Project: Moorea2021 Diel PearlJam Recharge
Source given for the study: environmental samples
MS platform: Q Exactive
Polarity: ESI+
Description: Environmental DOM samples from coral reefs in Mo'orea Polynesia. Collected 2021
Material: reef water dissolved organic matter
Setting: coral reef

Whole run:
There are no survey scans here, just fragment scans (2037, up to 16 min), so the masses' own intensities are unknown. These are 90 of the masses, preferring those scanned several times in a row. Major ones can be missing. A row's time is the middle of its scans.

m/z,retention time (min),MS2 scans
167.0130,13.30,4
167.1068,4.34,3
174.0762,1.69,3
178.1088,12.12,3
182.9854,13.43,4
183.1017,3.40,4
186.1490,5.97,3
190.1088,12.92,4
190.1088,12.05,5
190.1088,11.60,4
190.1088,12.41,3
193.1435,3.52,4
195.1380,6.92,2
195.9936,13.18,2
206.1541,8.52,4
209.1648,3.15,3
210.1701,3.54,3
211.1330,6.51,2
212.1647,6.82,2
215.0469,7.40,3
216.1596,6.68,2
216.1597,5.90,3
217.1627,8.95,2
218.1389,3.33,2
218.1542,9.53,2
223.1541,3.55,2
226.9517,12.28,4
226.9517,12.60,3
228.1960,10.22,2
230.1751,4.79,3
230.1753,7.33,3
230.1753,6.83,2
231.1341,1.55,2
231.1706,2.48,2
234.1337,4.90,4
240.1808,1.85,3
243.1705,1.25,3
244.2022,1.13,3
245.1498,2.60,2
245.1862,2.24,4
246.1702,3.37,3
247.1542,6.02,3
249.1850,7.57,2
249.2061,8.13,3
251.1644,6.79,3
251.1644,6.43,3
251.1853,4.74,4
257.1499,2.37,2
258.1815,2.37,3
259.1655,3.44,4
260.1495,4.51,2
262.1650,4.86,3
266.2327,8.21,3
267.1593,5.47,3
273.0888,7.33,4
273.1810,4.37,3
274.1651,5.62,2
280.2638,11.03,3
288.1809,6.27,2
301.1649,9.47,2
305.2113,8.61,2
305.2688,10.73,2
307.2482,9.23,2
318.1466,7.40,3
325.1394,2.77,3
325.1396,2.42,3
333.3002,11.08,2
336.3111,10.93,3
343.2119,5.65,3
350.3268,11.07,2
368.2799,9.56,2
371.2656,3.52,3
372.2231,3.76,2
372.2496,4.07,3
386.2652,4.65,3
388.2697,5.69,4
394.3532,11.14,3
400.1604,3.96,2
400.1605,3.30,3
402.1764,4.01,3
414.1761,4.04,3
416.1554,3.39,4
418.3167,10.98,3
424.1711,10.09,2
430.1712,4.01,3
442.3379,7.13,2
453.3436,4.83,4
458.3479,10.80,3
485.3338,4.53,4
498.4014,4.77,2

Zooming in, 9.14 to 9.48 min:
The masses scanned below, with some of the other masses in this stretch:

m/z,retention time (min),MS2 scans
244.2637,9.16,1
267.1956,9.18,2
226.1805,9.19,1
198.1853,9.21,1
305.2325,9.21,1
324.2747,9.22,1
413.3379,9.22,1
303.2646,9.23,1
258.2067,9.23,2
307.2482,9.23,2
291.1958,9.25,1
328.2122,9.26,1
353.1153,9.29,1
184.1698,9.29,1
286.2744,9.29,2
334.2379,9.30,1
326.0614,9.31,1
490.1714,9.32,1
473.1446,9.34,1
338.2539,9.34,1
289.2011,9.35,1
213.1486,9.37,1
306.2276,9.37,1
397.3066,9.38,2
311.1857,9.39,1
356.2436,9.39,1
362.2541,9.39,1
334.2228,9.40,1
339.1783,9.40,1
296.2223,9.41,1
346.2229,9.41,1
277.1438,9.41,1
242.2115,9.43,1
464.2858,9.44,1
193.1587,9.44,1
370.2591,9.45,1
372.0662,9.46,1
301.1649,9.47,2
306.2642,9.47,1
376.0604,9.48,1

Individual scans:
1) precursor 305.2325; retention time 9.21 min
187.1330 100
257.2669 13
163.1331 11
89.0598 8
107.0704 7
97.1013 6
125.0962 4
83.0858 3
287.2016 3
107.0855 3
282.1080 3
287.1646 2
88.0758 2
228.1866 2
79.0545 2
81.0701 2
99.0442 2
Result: Ion C16H33O5+, likely [M+H]+ of C16H32O5; structure open.
Annotated peaks: 89.0598 C4H9O2+; 97.1013 C7H13+; 107.0704 C4H11O3+; 125.0962 C8H13O+; 163.1331 C8H19O3+; 187.1330 C10H19O3+
Structure candidates for C16H32O5 [M+H]+, most likely first: CCCCOCCOCCOC(=O)CCCCCCCO (in silico), p=0.13; other, p=0.87

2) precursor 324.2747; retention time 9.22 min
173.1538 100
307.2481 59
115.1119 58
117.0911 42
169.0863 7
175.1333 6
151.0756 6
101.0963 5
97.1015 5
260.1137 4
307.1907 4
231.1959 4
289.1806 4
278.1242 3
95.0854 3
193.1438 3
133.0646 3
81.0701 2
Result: Ion C16H38NO5+, likely [M+NH4]+ of C16H34O5; structure open. Class: Organooxygen compounds.
Annotated peaks: 97.1015 C7H13+; 101.0963 C6H13O+; 115.1119 C7H15O+; 117.0911 C6H13O2+; 173.1538 C10H21O2+; 175.1333 C9H19O3+; 307.2481 C16H35O5+ (loss of NH3)
Structure candidates for C16H34O5 [M+NH4]+, most likely first: CCCCOCC(C)OCC(C)OCC(C)OCC(C)O, p=0.45; 3-[3-[3-(3-butoxypropoxy)propoxy]propoxy]propan-1-ol, CCCCOCCCOCCCOCCCOCCCO, p=0.16; 2-[2-[2-(2-butoxypropoxy)propoxy]propoxy]propan-1-ol, CCCCOC(C)COC(C)COC(C)COC(C)CO, p=0.04; other, p=0.35

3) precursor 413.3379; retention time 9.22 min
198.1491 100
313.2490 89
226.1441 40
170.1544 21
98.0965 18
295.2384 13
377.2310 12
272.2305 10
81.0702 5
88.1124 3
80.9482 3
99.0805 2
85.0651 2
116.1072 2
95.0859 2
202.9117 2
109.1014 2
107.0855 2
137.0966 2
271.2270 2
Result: Ion formula C23H45N2O4+; adduct and structure open.
Annotated peaks: 81.0702 C6H9+; 98.0965 C6H12N+; 170.1544 C10H20NO+; 198.1491 C11H20NO2+; 226.1441 C12H20NO3+; 295.2384 C17H31N2O2+; 313.2490 C17H33N2O3+

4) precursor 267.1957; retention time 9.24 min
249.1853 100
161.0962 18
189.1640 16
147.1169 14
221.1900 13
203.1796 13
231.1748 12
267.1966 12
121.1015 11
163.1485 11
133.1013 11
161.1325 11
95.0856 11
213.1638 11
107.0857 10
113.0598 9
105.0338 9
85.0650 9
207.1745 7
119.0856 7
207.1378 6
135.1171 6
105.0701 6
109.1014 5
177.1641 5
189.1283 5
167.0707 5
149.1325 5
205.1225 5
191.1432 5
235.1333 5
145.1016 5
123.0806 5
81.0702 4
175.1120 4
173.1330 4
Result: Ion C16H27O3+, likely [M+H]+ of C16H26O3; structure open.
Annotated peaks: 81.0702 C6H9+; 85.0650 C5H9O+; 95.0856 C7H11+; 105.0338 C7H5O+; 105.0701 C8H9+; 107.0857 C8H11+; 109.1014 C8H13+; 113.0598 C6H9O2+; 119.0856 C9H11+; 121.1015 C9H13+; 123.0806 C8H11O+; 133.1013 C10H13+; 135.1171 C10H15+; 145.1016 C11H13+; 147.1169 C11H15+; 149.1325 C11H17+; 161.1325 C12H17+; 163.1485 C12H19+; 167.0707 C9H11O3+; 173.1330 C13H17+; 177.1641 C13H21+ (loss of C3H6O3); 189.1283 C13H17O+; 189.1640 C14H21+ (loss of C2H6O3); 191.1432 C13H19O+ (loss of C3H8O2); 203.1796 C15H23+ (loss of CH2O2 + H2O); 205.1225 C13H17O2+; 207.1378 C13H19O2+ (loss of C3H8O); 207.1745 C14H23O+ (loss of C2H4O2); 213.1638 C16H21+ (loss of 3 H2O); 221.1900 C15H25O+ (loss of CH2O2); 231.1748 C16H23O+ (loss of 2 H2O); 249.1853 C16H25O2+ (loss of H2O); 267.1966 C16H27O3+ precursor

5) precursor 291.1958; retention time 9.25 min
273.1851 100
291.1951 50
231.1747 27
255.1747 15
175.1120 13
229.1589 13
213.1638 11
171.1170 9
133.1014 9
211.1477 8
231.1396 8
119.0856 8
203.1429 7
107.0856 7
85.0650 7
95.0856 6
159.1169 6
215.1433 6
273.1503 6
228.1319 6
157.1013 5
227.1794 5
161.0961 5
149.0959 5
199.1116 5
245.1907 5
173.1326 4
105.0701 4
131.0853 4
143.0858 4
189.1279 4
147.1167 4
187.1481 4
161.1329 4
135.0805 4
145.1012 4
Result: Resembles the [M+H]+ spectrum of androstanedione (CC12CCC3C(CCC4CC(=O)CCC43C)C1CCC2=O, m/z 289.2162); the precursor differs by +O -CH2. So [M+H]+ of C18H26O3. Treat the relationship as a lead only.
Annotated peaks: 95.0856 C7H11+; 105.0701 C8H9+; 107.0856 C8H11+; 119.0856 C9H11+; 131.0853 C10H11+; 133.1014 C10H13+; 135.0805 C9H11O+; 145.1012 C11H13+; 147.1167 C11H15+; 149.0959 C10H13O+; 157.1013 C12H13+; 159.1169 C12H15+; 161.0961 C11H13O+; 161.1329 C12H17+; 171.1170 C13H15+; 173.1326 C13H17+; 175.1120 C12H15O+; 187.1481 C14H19+; 189.1279 C13H17O+; 203.1429 C14H19O+ (loss of C4H8O2); 211.1477 C16H19+; 213.1638 C16H21+ (loss of C2H6O3); 215.1433 C15H19O+ (loss of C3H8O2); 227.1794 C17H23+ (loss of CH2O2 + H2O); 229.1589 C16H21O+ (loss of C2H6O2); 231.1747 C16H23O+ (loss of C2H4O2); 245.1907 C17H25O+ (loss of CH2O2); 255.1747 C18H23O+ (loss of 2 H2O); 273.1851 C18H25O2+ (loss of H2O); 291.1951 C18H27O3+ precursor

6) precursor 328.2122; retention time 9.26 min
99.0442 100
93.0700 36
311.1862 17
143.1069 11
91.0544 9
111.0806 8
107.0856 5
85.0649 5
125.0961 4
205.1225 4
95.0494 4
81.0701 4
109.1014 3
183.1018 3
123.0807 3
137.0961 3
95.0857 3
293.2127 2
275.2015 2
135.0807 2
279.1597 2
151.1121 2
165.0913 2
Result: Ion C17H30NO5+, likely [M+NH4]+ of C17H26O5; structure open.
Annotated peaks: 85.0649 C5H9O+; 91.0544 C7H7+; 93.0700 C7H9+; 99.0442 C5H7O2+; 107.0856 C8H11+; 111.0806 C7H11O+; 125.0961 C8H13O+; 143.1069 C8H15O2+; 311.1862 C17H27O5+ (loss of NH3)

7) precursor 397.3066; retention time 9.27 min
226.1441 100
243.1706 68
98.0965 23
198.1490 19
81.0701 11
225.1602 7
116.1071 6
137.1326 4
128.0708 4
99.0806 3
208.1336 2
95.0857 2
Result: Ion C22H41N2O4+, likely [M+H]+ of C22H40N2O4; structure open.
Annotated peaks: 81.0701 C6H9+; 98.0965 C6H12N+; 116.1071 C6H14NO+; 128.0708 C6H10NO2+; 137.1326 C10H17+; 198.1490 C11H20NO2+; 225.1602 C12H21N2O2+; 226.1441 C12H20NO3+; 243.1706 C12H23N2O3+

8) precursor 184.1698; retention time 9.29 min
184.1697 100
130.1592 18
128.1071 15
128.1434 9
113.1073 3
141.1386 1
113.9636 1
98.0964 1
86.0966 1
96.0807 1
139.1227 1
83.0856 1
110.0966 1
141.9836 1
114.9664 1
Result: Ion C11H22NO+, likely [M+H]+ of C11H21NO; structure open.
Annotated peaks: 83.0856 C6H11+; 86.0966 C5H12N+ (loss of C6H10O); 96.0807 C6H10N+ (loss of C5H12O); 98.0964 C6H12N+ (loss of C5H10O); 110.0966 C7H12N+ (loss of C4H10O); 128.1071 C7H14NO+ (loss of C4H8); 128.1434 C8H18N+ (loss of C3H4O); 130.1592 C8H20N+ (loss of C3H2O); 184.1697 C11H22NO+ precursor
Structure candidates for C11H21NO [M+H]+, most likely first: N,N-dibutylprop-2-enamide, C=CC(=O)N(CCCC)CCCC, p=0.13; other, p=0.87

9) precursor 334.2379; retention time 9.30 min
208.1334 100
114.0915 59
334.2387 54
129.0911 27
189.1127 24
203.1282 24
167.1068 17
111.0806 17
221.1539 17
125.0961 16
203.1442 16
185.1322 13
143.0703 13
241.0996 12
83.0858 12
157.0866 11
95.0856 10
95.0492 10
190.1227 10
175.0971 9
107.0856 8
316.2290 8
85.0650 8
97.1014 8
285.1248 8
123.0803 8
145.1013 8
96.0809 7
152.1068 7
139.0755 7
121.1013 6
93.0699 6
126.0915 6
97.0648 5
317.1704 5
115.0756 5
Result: Ion formula C20H32NO3+; adduct and structure open.
Annotated peaks: 83.0858 C6H11+; 85.0650 C5H9O+; 93.0699 C7H9+; 95.0492 C6H7O+; 95.0856 C7H11+; 96.0809 C6H10N+; 97.0648 C6H9O+; 97.1014 C7H13+; 107.0856 C8H11+; 111.0806 C7H11O+; 114.0915 C6H12NO+; 115.0756 C6H11O2+; 121.1013 C9H13+; 123.0803 C8H11O+; 125.0961 C8H13O+; 126.0915 C7H12NO+; 129.0911 C7H13O2+; 139.0755 C8H11O2+; 143.0703 C7H11O3+; 145.1013 C11H13+; 152.1068 C9H14NO+; 157.0866 C8H13O3+; 167.1068 C10H15O2+; 185.1322 C14H17+; 190.1227 C12H16NO+; 203.1442 C14H19O+; 208.1334 C12H18NO2+; 221.1539 C14H21O2+; 334.2387 C20H32NO3+ precursor

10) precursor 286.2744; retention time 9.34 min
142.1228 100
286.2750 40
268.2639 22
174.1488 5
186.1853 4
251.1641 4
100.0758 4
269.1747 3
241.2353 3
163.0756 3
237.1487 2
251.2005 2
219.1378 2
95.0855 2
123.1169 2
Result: Ion formula C17H36NO2+; adduct and structure open.
Annotated peaks: 142.1228 C8H16NO+; 174.1488 C9H20NO2+; 186.1853 C11H24NO+; 268.2639 C17H34NO+ (loss of H2O); 286.2750 C17H36NO2+ precursor

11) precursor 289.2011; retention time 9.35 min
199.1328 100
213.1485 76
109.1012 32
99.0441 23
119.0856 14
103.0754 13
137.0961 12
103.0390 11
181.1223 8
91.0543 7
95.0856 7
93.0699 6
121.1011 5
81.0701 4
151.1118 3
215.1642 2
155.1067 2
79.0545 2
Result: Ion C15H29O5+, likely [M+H]+ of C15H28O5; structure open.
Annotated peaks: 81.0701 C6H9+; 91.0543 C7H7+; 93.0699 C7H9+; 95.0856 C7H11+; 99.0441 C5H7O2+; 103.0390 C4H7O3+; 103.0754 C5H11O2+; 109.1012 C8H13+; 119.0856 C9H11+; 121.1011 C9H13+; 137.0961 C9H13O+; 199.1328 C11H19O3+ (loss of C4H10O2); 213.1485 C12H21O3+ (loss of C3H8O2)

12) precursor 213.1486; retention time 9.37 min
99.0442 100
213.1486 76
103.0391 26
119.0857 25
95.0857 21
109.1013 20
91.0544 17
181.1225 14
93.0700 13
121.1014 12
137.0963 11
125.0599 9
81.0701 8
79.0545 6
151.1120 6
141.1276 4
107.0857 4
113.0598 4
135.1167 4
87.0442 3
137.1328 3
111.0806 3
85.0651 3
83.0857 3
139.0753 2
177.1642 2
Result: Ion formula C12H21O3+; adduct and structure open.
Annotated peaks: 79.0545 C6H7+; 81.0701 C6H9+; 91.0544 C7H7+; 93.0700 C7H9+; 95.0857 C7H11+; 99.0442 C5H7O2+; 103.0391 C4H7O3+; 107.0857 C8H11+; 109.1013 C8H13+; 119.0857 C9H11+; 121.1014 C9H13+ (loss of C3H8O3); 125.0599 C7H9O2+ (loss of C5H12O); 137.0963 C9H13O+ (loss of C3H8O2); 141.1276 C9H17O+ (loss of C3H4O2); 151.1120 C10H15O+ (loss of C2H6O2); 181.1225 C11H17O2+ (loss of CH4O); 213.1486 C12H21O3+ precursor

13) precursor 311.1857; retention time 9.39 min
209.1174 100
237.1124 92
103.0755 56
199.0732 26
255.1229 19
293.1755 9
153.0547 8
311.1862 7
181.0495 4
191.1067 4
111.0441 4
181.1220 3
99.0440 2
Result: Best ion formula, uncertain: C17H27O5+.
Annotated peaks: 103.0755 C5H11O2+; 153.0547 C8H9O3+; 181.0495 C9H9O4+; 191.1067 C12H15O2+; 209.1174 C12H17O3+; 237.1124 C13H17O4+ (loss of C4H10O); 255.1229 C13H19O5+ (loss of C4H8); 293.1755 C17H25O4+ (loss of H2O); 311.1862 C17H27O5+ precursor

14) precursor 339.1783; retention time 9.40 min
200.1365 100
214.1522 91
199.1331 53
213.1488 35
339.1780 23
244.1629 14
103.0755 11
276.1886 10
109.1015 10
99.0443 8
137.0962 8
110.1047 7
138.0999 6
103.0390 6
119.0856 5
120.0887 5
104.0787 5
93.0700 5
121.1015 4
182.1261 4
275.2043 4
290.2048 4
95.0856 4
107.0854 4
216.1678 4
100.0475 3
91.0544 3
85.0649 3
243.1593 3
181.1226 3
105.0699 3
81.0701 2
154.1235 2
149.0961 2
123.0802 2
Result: Ion formula C16H28NaO6+; adduct and structure open. Another ion of the same compound would help confirm this.

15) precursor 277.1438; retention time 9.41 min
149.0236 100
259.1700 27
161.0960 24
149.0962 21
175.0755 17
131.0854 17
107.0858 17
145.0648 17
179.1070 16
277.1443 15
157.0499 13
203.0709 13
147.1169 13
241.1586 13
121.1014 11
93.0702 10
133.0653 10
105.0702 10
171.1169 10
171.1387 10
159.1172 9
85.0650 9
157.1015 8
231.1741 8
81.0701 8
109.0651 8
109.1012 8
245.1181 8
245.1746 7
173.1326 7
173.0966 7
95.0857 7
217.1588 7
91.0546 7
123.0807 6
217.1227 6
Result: Ion formula C16H21O4+; adduct and structure open.
Annotated peaks: 81.0701 C6H9+; 85.0650 C5H9O+; 91.0546 C7H7+; 93.0702 C7H9+; 95.0857 C7H11+; 105.0702 C8H9+; 107.0858 C8H11+; 109.0651 C7H9O+; 109.1012 C8H13+; 121.1014 C9H13+; 123.0807 C8H11O+; 131.0854 C10H11+; 133.0653 C9H9O+; 145.0648 C10H9O+; 147.1169 C11H15+; 149.0236 C8H5O3+; 149.0962 C10H13O+; 157.0499 C7H9O4+; 157.1015 C12H13+; 159.1172 C12H15+; 161.0960 C11H13O+; 171.1169 C13H15+; 173.0966 C12H13O+; 173.1326 C13H17+; 175.0755 C11H11O2+; 179.1070 C11H15O2+ (loss of C5H6O2); 203.0709 C12H11O3+ (loss of C4H10O); 217.1227 C14H17O2+ (loss of C2H4O2); 245.1181 C15H17O3+ (loss of CH4O); 277.1443 C16H21O4+ precursor

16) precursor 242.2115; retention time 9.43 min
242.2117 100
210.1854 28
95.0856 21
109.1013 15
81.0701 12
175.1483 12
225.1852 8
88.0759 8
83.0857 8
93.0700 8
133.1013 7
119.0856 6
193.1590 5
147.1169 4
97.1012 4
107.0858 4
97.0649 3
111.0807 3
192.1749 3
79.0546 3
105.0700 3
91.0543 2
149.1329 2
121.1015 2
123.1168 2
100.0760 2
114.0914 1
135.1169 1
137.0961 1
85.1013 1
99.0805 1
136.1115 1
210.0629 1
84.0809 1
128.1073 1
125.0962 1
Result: Ion formula C14H28NO2+; adduct and structure open.
Annotated peaks: 79.0546 C6H7+; 81.0701 C6H9+; 83.0857 C6H11+; 85.1013 C6H13+; 88.0759 C4H10NO+; 91.0543 C7H7+; 93.0700 C7H9+; 95.0856 C7H11+; 97.0649 C6H9O+; 97.1012 C7H13+; 99.0805 C6H11O+; 100.0760 C5H10NO+; 105.0700 C8H9+; 107.0858 C8H11+; 109.1013 C8H13+; 111.0807 C7H11O+; 114.0914 C6H12NO+; 119.0856 C9H11+; 121.1015 C9H13+; 123.1168 C9H15+; 133.1013 C10H13+; 147.1169 C11H15+; 149.1329 C11H17+; 175.1483 C13H19+; 192.1749 C13H22N+; 193.1590 C13H21O+; 210.1854 C13H24NO+ (loss of CH4O); 225.1852 C14H25O2+ (loss of NH3); 242.2117 C14H28NO2+ precursor

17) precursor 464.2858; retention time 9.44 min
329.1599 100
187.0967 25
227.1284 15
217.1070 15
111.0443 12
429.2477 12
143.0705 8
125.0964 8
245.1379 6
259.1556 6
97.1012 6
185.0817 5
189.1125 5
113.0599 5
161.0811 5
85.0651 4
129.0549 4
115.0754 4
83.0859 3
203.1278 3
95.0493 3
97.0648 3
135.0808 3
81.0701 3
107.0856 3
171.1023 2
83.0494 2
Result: Ion C22H42NO9+, likely [M+NH4]+ of C22H38O9; structure open. Much of the strong signal is not assigned to this ion.

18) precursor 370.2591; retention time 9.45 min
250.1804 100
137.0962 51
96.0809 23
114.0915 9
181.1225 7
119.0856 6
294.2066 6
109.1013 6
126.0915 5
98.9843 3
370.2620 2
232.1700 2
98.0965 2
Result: Ion formula C20H36NO5+; adduct and structure open.
Annotated peaks: 96.0809 C6H10N+; 109.1013 C8H13+; 114.0915 C6H12NO+; 119.0856 C9H11+; 126.0915 C7H12NO+; 137.0962 C9H13O+; 181.1225 C11H17O2+; 250.1804 C15H24NO2+; 294.2066 C17H28NO3+ (loss of C3H8O2); 370.2620 C20H36NO5+ precursor

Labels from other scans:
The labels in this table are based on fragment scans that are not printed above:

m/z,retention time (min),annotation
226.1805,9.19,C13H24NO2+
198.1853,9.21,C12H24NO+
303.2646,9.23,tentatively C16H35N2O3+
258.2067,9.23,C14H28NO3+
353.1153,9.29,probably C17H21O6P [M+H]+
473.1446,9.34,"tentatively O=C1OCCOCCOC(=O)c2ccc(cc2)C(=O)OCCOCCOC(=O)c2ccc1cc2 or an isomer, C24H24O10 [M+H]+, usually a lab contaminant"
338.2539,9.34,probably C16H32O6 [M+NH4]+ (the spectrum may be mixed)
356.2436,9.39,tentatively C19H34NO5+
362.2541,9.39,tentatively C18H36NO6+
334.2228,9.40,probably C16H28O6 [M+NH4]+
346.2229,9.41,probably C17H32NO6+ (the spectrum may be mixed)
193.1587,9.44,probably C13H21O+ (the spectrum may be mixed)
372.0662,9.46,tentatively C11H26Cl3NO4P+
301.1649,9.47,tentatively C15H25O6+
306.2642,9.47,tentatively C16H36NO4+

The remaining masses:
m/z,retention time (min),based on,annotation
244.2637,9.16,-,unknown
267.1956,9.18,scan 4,probably C16H26O3 [M+H]+
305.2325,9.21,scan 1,probably C16H32O5 [M+H]+
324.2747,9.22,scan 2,probably C16H34O5 [M+NH4]+
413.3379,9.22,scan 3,C23H45N2O4+
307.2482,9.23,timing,probably [M+H]+ of the molecule that gives 324.2747 (C16H34O5)
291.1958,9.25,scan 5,probably C18H26O3 [M+H]+
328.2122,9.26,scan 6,probably C17H26O5 [M+NH4]+
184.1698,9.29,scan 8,probably C11H21NO [M+H]+
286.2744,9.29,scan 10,C17H36NO2+
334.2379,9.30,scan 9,C20H32NO3+
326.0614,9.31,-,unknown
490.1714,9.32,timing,"probably [M+NH4]+ of the molecule that gives 473.1446 (C24H24O10), usually a lab contaminant"
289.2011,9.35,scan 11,probably C15H28O5 [M+H]+
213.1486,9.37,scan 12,C12H21O3+
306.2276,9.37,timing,probably [M+NH4]+ of the molecule that gives 289.2011 (C15H28O5)
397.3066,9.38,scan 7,probably C22H40N2O4 [M+H]+
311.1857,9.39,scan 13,tentatively C17H27O5+
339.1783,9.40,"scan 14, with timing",probably [M+Na]+ of the molecule that gives 334.2228 (C16H28O6)
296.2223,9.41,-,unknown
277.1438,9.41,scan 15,C16H21O4+
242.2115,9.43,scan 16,C14H28NO2+
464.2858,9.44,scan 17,probably C22H38O9 [M+NH4]+ (the spectrum may be mixed)
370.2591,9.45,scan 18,C20H36NO5+
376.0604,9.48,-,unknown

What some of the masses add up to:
- At 9.22 min, 2 masses probably come from one molecule, C16H34O5: 324.2747 [M+NH4]+ and 307.2482 [M+H]+.
- At 9.34 min, 2 masses probably come from one molecule, tentatively O=C1OCCOCCOC(=O)c2ccc(cc2)C(=O)OCCOCCOC(=O)c2ccc1cc2 or an isomer (C24H24O10), usually a lab contaminant: 473.1446 [M+H]+ and 490.1714 [M+NH4]+.
- At 9.35 min, 2 masses probably come from one molecule, C15H28O5: 289.2011 [M+H]+ and 306.2276 [M+NH4]+.
- At 9.40 min, 2 masses probably come from one molecule, C16H28O6: 334.2228 [M+NH4]+ and 339.1783 [M+Na]+.